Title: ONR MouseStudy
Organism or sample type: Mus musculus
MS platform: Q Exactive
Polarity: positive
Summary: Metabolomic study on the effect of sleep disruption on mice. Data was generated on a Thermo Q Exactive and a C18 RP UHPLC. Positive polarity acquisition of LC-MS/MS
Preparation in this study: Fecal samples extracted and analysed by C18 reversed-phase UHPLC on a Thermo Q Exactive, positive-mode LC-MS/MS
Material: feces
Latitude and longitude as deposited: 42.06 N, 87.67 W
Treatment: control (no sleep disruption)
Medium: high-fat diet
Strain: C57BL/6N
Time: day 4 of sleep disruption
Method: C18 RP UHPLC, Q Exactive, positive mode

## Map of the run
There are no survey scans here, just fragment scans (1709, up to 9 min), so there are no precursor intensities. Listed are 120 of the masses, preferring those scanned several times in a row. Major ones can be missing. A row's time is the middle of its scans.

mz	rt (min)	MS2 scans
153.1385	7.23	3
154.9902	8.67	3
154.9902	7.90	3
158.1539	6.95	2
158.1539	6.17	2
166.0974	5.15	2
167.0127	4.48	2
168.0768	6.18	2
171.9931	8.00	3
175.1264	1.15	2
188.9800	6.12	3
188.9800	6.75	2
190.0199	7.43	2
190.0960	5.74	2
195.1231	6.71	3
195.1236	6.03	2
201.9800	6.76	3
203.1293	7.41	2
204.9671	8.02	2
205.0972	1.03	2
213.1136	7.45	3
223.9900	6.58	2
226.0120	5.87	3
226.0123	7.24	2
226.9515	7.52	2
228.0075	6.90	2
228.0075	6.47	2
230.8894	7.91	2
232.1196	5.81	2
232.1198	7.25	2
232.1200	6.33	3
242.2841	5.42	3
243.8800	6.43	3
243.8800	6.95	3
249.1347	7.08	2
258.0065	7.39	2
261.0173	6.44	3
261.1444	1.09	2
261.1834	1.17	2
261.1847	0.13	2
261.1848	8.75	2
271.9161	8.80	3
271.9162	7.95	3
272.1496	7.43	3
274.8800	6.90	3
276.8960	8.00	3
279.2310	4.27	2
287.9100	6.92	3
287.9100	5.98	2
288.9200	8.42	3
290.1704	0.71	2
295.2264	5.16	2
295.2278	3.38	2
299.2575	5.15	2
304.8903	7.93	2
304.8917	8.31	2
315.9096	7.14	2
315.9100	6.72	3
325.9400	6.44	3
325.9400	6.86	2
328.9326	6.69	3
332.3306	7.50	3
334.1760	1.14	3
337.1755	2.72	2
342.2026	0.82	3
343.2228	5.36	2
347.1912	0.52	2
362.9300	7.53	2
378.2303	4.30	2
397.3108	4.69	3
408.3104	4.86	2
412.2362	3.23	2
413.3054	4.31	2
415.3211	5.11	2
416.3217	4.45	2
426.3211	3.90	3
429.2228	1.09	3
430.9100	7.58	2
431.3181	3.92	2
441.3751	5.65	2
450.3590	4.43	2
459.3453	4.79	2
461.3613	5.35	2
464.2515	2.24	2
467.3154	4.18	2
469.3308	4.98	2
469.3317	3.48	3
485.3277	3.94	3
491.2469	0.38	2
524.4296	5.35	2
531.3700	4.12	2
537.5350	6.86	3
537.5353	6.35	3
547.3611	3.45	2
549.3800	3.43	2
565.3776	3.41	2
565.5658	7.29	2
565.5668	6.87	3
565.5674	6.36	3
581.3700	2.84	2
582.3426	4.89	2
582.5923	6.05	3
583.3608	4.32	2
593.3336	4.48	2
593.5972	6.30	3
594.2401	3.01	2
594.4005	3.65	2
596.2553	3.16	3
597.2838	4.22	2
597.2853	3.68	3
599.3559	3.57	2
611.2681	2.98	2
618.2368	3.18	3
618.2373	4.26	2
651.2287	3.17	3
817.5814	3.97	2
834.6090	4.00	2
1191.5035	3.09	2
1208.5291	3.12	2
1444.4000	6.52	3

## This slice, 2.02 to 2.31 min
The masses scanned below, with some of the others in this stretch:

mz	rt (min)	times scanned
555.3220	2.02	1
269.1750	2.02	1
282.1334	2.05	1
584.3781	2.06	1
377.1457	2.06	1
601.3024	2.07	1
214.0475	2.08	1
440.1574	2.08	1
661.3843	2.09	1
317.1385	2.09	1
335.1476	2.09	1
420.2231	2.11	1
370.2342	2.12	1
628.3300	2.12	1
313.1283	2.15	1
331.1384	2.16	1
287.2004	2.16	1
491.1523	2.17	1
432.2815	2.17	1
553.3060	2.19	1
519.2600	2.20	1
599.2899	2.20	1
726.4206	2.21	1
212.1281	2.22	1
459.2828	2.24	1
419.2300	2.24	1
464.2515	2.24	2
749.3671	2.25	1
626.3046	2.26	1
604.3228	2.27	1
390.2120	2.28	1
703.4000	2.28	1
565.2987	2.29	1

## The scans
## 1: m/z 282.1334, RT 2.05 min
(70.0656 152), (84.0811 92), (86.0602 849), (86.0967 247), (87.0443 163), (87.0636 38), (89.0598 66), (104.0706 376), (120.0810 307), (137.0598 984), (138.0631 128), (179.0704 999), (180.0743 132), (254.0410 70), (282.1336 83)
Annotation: Likely formula C14H19NO5 ([M+H]+, ion C14H20NO5+). (p = 0.96).
Annotated peaks: 70.0656 C4H8N+; 84.0811 C5H10N+; 86.0602 C4H8NO+; 86.0967 C5H12N+; 87.0443 C4H7O2+; 89.0598 C4H9O2+; 104.0706 C4H10NO2+; 120.0810 C8H10N+; 137.0598 C8H9O2+; 179.0704 C10H11O3+; 282.1336 C14H20NO5+ (precursor)
Chance of each structure for C14H19NO5 [M+H]+: 0.48 COc1cc(CCC(=O)NCCCC(=O)O)ccc1O; 0.52 something else

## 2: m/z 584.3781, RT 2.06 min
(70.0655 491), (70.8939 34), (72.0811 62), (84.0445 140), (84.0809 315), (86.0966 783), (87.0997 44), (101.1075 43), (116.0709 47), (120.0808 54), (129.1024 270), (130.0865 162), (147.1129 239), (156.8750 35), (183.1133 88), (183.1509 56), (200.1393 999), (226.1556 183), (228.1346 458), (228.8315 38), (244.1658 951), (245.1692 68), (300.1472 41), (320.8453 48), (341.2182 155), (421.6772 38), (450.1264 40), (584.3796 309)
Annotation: By mass alone: 120.0808 C8H10N+, 86.0966 C5H12N+, 84.0809 C5H10N+, 84.0445 C4H6NO+, 72.0811 C4H10N+, 70.0655 C4H8N+. Commonly read as 86.0966 (leucine or isoleucine immonium), 84.0809 (lysine or pipecolate immonium), 70.0655 (proline immonium), though other structures fit.

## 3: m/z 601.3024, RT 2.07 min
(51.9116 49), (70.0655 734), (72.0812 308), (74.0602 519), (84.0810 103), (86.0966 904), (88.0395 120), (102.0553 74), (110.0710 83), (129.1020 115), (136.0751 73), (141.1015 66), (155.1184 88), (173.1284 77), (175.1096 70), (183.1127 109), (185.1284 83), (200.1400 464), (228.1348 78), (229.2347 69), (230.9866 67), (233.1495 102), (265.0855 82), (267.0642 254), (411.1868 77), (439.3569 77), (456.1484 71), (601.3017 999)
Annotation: By mass alone: 102.0553 C4H8NO2+, 88.0395 C3H6NO2+, 86.0966 C5H12N+, 84.0810 C5H10N+, 74.0602 C3H8NO+, 72.0812 C4H10N+, 70.0655 C4H8N+. Commonly read as 86.0966 (leucine or isoleucine immonium), 70.0655 (proline immonium), though other structures fit.

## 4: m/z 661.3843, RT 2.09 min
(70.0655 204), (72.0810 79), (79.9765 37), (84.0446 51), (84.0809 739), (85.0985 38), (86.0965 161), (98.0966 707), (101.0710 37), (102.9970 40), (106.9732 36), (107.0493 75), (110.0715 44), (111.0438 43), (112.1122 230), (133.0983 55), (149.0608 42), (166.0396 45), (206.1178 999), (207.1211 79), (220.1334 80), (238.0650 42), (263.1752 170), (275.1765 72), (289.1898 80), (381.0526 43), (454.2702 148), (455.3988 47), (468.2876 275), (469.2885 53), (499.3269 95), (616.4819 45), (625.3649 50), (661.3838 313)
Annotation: By mass alone: 112.1122 C7H14N+, 98.0966 C6H12N+, 86.0965 C5H12N+, 84.0809 C5H10N+, 84.0446 C4H6NO+, 72.0810 C4H10N+, 70.0655 C4H8N+. Commonly read as 86.0965 (leucine or isoleucine immonium), 84.0809 (lysine or pipecolate immonium), 70.0655 (proline immonium), though other structures fit.

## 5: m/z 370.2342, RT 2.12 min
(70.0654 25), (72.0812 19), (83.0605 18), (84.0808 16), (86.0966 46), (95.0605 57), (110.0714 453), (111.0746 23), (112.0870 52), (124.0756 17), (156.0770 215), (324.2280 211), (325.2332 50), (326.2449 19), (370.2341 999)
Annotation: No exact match. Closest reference: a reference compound, CCCCCCCCCCCC(=O)NC(Cc1c[nH]cn1)C(=O)O ([M+H]+ 338.2438), shifted by +31.9898 (+O2). So [M+H]+ of C18H31N3O5. The link is tentative.
Annotated peaks: 83.0605 C4H7N2+; 95.0605 C5H7N2+; 110.0714 C5H8N3+; 112.0870 C5H10N3+; 156.0770 C6H10N3O2+; 324.2280 C17H30N3O3+; 370.2341 C18H32N3O5+ (precursor)

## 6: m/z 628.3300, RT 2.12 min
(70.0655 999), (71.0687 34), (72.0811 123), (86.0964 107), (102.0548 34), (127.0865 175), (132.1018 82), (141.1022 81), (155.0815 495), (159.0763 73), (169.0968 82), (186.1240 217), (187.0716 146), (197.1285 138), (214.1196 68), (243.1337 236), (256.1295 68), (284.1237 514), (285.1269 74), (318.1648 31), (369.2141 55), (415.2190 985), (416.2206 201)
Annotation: Likely formula C27H45N7O10 ([M+H]+, ion C27H46N7O10+). (p = 0.93).
Annotated peaks: 70.0655 C4H8N+; 72.0811 C4H10N+; 86.0964 C5H12N+; 127.0865 C6H11N2O+; 132.1018 C6H14NO2+; 141.1022 C7H13N2O+; 155.0815 C7H11N2O2+; 159.0763 C6H11N2O3+; 169.0968 C8H13N2O2+; 186.1240 C8H16N3O2+; 197.1285 C10H17N2O2+; 214.1196 C9H16N3O3+; 415.2190 C18H31N4O7+

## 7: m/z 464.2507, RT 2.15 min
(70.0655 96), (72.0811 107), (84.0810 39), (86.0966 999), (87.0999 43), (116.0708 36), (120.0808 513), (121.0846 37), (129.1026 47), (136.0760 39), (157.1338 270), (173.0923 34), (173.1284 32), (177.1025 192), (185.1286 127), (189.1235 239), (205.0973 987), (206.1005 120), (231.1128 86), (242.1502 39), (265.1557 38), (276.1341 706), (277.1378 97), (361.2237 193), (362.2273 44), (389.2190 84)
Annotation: Likely formula C22H33N5O6 ([M+H]+, ion C22H34N5O6+). (p = 0.95). Class: Polypeptides.
Annotated peaks: 70.0655 C4H8N+; 72.0811 C4H10N+; 86.0966 C5H12N+; 120.0808 C8H10N+; 129.1026 C6H13N2O+; 157.1338 C8H17N2O+; 177.1025 C10H13N2O+; 185.1286 C9H17N2O2+; 189.1235 C8H17N2O3+; 205.0973 C11H13N2O2+; 231.1128 C13H15N2O2+; 276.1341 C14H18N3O3+; 361.2237 C19H29N4O3+; 389.2190 C20H29N4O4+
Chance of each structure for C22H33N5O6 [M+H]+: 0.16 CCC(C)C(NC(=O)C(C)NC(=O)CNC(=O)C(N)Cc1ccccc1)C(=O)NCC(=O)O (in silico); 0.84 something else

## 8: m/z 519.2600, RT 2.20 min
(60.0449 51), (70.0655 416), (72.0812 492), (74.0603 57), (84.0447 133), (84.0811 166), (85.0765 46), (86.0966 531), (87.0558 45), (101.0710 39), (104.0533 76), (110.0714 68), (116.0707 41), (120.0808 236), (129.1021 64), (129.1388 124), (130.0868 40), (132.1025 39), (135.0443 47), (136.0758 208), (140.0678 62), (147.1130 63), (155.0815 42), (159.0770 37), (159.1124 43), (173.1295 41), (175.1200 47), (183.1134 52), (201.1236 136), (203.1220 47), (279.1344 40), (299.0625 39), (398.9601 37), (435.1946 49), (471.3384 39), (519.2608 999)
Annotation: By mass alone: 132.1025 C6H14NO2+, 130.0868 C6H12NO2+, 129.1388 C7H17N2+, 120.0808 C8H10N+, 116.0707 C5H10NO2+, 101.0710 C4H9N2O+, 87.0558 C3H7N2O+, 86.0966 C5H12N+, 85.0765 C4H9N2+, 84.0811 C5H10N+, 84.0447 C4H6NO+, 74.0603 C3H8NO+, 72.0812 C4H10N+, 70.0655 C4H8N+, 60.0449 C2H6NO+. Commonly read as 120.0808 (phenylalanine immonium), 86.0966 (leucine or isoleucine immonium), 84.0811 (lysine or pipecolate immonium), though other structures fit.

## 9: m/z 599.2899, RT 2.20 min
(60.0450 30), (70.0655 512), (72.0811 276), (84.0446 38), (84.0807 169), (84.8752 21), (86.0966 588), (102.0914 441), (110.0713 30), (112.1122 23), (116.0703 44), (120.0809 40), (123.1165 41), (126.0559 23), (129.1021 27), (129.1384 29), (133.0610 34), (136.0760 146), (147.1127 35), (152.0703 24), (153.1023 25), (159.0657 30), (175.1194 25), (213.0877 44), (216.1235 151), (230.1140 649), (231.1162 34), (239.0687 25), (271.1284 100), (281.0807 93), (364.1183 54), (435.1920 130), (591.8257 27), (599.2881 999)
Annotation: By mass alone: 123.1165 C9H15+, 120.0809 C8H10N+, 116.0703 C5H10NO2+, 86.0966 C5H12N+, 84.0807 C5H10N+, 84.0446 C4H6NO+, 72.0811 C4H10N+, 70.0655 C4H8N+. Commonly read as 86.0966 (leucine or isoleucine immonium), 84.0807 (lysine or pipecolate immonium), 70.0655 (proline immonium), though other structures fit.

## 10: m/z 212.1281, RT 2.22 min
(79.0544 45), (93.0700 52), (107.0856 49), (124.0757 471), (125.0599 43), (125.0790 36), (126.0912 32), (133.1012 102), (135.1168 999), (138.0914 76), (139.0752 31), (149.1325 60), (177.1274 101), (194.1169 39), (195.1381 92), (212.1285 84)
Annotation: Composition C11H18NO3+; not identified further. (p = 0.93).
Annotated peaks: 79.0544 C6H7+; 93.0700 C7H9+; 107.0856 C8H11+; 124.0757 C7H10NO+; 125.0599 C7H9O2+; 133.1012 C10H13+; 135.1168 C10H15+; 138.0914 C8H12NO+; 212.1285 C11H18NO3+ (precursor)

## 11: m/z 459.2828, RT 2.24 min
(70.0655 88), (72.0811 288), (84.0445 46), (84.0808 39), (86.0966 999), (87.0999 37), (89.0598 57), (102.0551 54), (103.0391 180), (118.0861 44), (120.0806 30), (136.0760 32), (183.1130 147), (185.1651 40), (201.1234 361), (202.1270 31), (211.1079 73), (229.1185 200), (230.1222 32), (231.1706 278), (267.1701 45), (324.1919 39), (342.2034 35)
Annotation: Likely formula C21H38N4O7 ([M+H]+, ion C21H39N4O7+). (p = 1.00). Class: Polypeptides.
Annotated peaks: 70.0655 C4H8N+; 72.0811 C4H10N+; 84.0445 C4H6NO+; 86.0966 C5H12N+; 89.0598 C4H9O2+; 102.0551 C4H8NO2+; 103.0391 C4H7O3+; 118.0861 C5H12NO2+; 183.1130 C9H15N2O2+; 201.1234 C9H17N2O3+; 211.1079 C10H15N2O3+; 229.1185 C10H17N2O4+; 231.1706 C11H23N2O3+; 267.1701 C14H23N2O3+
Chance of each structure for C21H38N4O7 [M+H]+: 0.16 CC(C)CC(NC(=O)C(NC(=O)C(N)CCC(=O)O)C(C)C)C(=O)NC(C(=O)O)C(C)C (in silico); 0.84 something else

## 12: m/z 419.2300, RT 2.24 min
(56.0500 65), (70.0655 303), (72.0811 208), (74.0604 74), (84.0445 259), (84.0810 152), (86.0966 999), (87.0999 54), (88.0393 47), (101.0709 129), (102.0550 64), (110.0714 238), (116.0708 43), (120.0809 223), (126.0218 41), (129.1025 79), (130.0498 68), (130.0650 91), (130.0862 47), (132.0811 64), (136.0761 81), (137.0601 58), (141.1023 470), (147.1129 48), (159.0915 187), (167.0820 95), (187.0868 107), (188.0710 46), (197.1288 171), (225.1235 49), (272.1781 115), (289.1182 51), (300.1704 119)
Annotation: Ion formula probably C21H31N4O5+. (p = 0.68).
Annotated peaks: 56.0500 C3H6N+; 70.0655 C4H8N+; 72.0811 C4H10N+; 74.0604 C3H8NO+; 84.0445 C4H6NO+; 84.0810 C5H10N+; 86.0966 C5H12N+; 88.0393 C3H6NO2+; 101.0709 C4H9N2O+; 102.0550 C4H8NO2+; 110.0714 C5H8N3+; 116.0708 C5H10NO2+; 120.0809 C8H10N+; 129.1025 C6H13N2O+; 130.0498 C5H8NO3+; 130.0650 C9H8N+; 130.0862 C6H12NO2+; 132.0811 C9H10N+; 136.0761 C8H10NO+; 137.0601 C8H9O2+; 141.1023 C7H13N2O+; 147.1129 C6H15N2O2+; 159.0915 C10H11N2+; 167.0820 C8H11N2O2+; 187.0868 C11H11N2O+; 188.0710 C11H10NO2+; 197.1288 C10H17N2O2+; 225.1235 C11H17N2O3+; 272.1781 C18H24O2+•; 289.1182 C15H17N2O4+; 300.1704 C17H22N3O2+

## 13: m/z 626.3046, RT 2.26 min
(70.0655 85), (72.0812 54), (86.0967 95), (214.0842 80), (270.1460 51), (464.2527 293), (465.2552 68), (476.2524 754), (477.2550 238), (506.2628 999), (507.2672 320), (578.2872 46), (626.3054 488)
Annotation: Losses from the precursor: C6H10O5 to 464.2527. By mass alone: 86.0967 C5H12N+, 72.0812 C4H10N+, 70.0655 C4H8N+.

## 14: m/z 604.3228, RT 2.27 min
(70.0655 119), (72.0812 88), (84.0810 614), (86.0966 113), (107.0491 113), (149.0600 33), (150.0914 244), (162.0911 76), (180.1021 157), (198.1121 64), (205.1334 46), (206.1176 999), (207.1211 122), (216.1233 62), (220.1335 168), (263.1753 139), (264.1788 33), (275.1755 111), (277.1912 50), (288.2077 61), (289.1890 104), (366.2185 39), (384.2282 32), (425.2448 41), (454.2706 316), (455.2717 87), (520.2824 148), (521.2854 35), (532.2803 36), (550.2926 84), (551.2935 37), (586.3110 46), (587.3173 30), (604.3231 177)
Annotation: Tentative formulas, best first: C31H46N3O9+ 0.16. By mass alone: 86.0966 C5H12N+, 84.0810 C5H10N+, 72.0812 C4H10N+, 70.0655 C4H8N+. Commonly read as 84.0810 (lysine or pipecolate immonium), though other structures fit.

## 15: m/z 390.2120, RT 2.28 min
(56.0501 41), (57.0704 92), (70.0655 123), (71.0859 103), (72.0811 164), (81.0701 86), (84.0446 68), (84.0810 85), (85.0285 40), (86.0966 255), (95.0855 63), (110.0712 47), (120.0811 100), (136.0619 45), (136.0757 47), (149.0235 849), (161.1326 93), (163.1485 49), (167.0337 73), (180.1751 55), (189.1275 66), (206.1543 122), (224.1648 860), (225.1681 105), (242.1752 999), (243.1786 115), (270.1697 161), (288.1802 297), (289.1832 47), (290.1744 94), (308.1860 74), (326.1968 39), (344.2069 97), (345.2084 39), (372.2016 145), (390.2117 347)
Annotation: Ion formula probably C18H32NO8+. This spectrum alone may not be enough to confirm it. (p = 0.59).
Annotated peaks: 56.0501 C3H6N+; 57.0704 C4H9+; 70.0655 C4H8N+; 71.0859 C5H11+; 72.0811 C4H10N+; 81.0701 C6H9+; 84.0446 C4H6NO+; 84.0810 C5H10N+; 86.0966 C5H12N+; 95.0855 C7H11+; 120.0811 C8H10N+; 136.0757 C8H10NO+; 149.0235 C8H5O3+; 161.1326 C12H17+; 163.1485 C12H19+; 167.0337 C8H7O4+; 180.1751 C12H22N+; 189.1275 C13H17O+; 206.1543 C13H20NO+; 224.1648 C13H22NO2+; 242.1752 C13H24NO3+; 270.1697 C14H24NO4+; 288.1802 C14H26NO5+; 290.1744 C17H24NO3+; 308.1860 C17H26NO4+; 344.2069 C17H30NO6+; 372.2016 C18H30NO7+; 390.2117 C18H32NO8+ (precursor)

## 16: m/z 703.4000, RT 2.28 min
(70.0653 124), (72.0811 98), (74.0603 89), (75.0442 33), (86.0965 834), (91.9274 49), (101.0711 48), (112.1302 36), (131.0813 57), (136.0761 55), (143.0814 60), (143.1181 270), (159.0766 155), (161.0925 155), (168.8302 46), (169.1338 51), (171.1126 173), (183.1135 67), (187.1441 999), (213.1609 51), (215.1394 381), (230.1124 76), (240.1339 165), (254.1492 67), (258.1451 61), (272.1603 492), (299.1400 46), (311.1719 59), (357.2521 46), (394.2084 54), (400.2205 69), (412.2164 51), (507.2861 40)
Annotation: By mass alone: 131.0813 C5H11N2O2+, 86.0965 C5H12N+, 74.0603 C3H8NO+, 72.0811 C4H10N+, 70.0653 C4H8N+. Commonly read as 86.0965 (leucine or isoleucine immonium), though other structures fit.

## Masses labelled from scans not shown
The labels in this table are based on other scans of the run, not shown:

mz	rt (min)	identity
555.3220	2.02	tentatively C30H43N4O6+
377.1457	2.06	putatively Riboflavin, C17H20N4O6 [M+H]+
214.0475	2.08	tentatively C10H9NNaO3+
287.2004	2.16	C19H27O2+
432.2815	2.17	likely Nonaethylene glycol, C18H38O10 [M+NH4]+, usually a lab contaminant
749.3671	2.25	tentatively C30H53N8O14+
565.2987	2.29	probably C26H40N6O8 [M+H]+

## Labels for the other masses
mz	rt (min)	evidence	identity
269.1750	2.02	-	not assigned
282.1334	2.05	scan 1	probably C14H19NO5 [M+H]+
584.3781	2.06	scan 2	not assigned
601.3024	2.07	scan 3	not assigned
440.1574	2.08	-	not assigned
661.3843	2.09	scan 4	not assigned
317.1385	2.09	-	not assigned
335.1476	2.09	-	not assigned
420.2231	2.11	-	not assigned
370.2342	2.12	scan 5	probably C18H31N3O5 [M+H]+
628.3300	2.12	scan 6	probably C27H45N7O10 [M+H]+
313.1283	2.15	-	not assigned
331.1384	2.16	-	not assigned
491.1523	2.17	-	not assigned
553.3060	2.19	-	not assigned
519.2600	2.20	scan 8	not assigned
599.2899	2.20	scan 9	not assigned
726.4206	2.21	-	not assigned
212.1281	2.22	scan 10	C11H18NO3+
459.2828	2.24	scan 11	probably C21H38N4O7 [M+H]+
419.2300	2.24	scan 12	tentatively C21H31N4O5+
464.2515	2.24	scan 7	probably C22H33N5O6 [M+H]+
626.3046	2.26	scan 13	not assigned
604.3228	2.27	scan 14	not assigned
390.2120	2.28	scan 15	tentatively C18H32NO8+
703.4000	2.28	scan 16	not assigned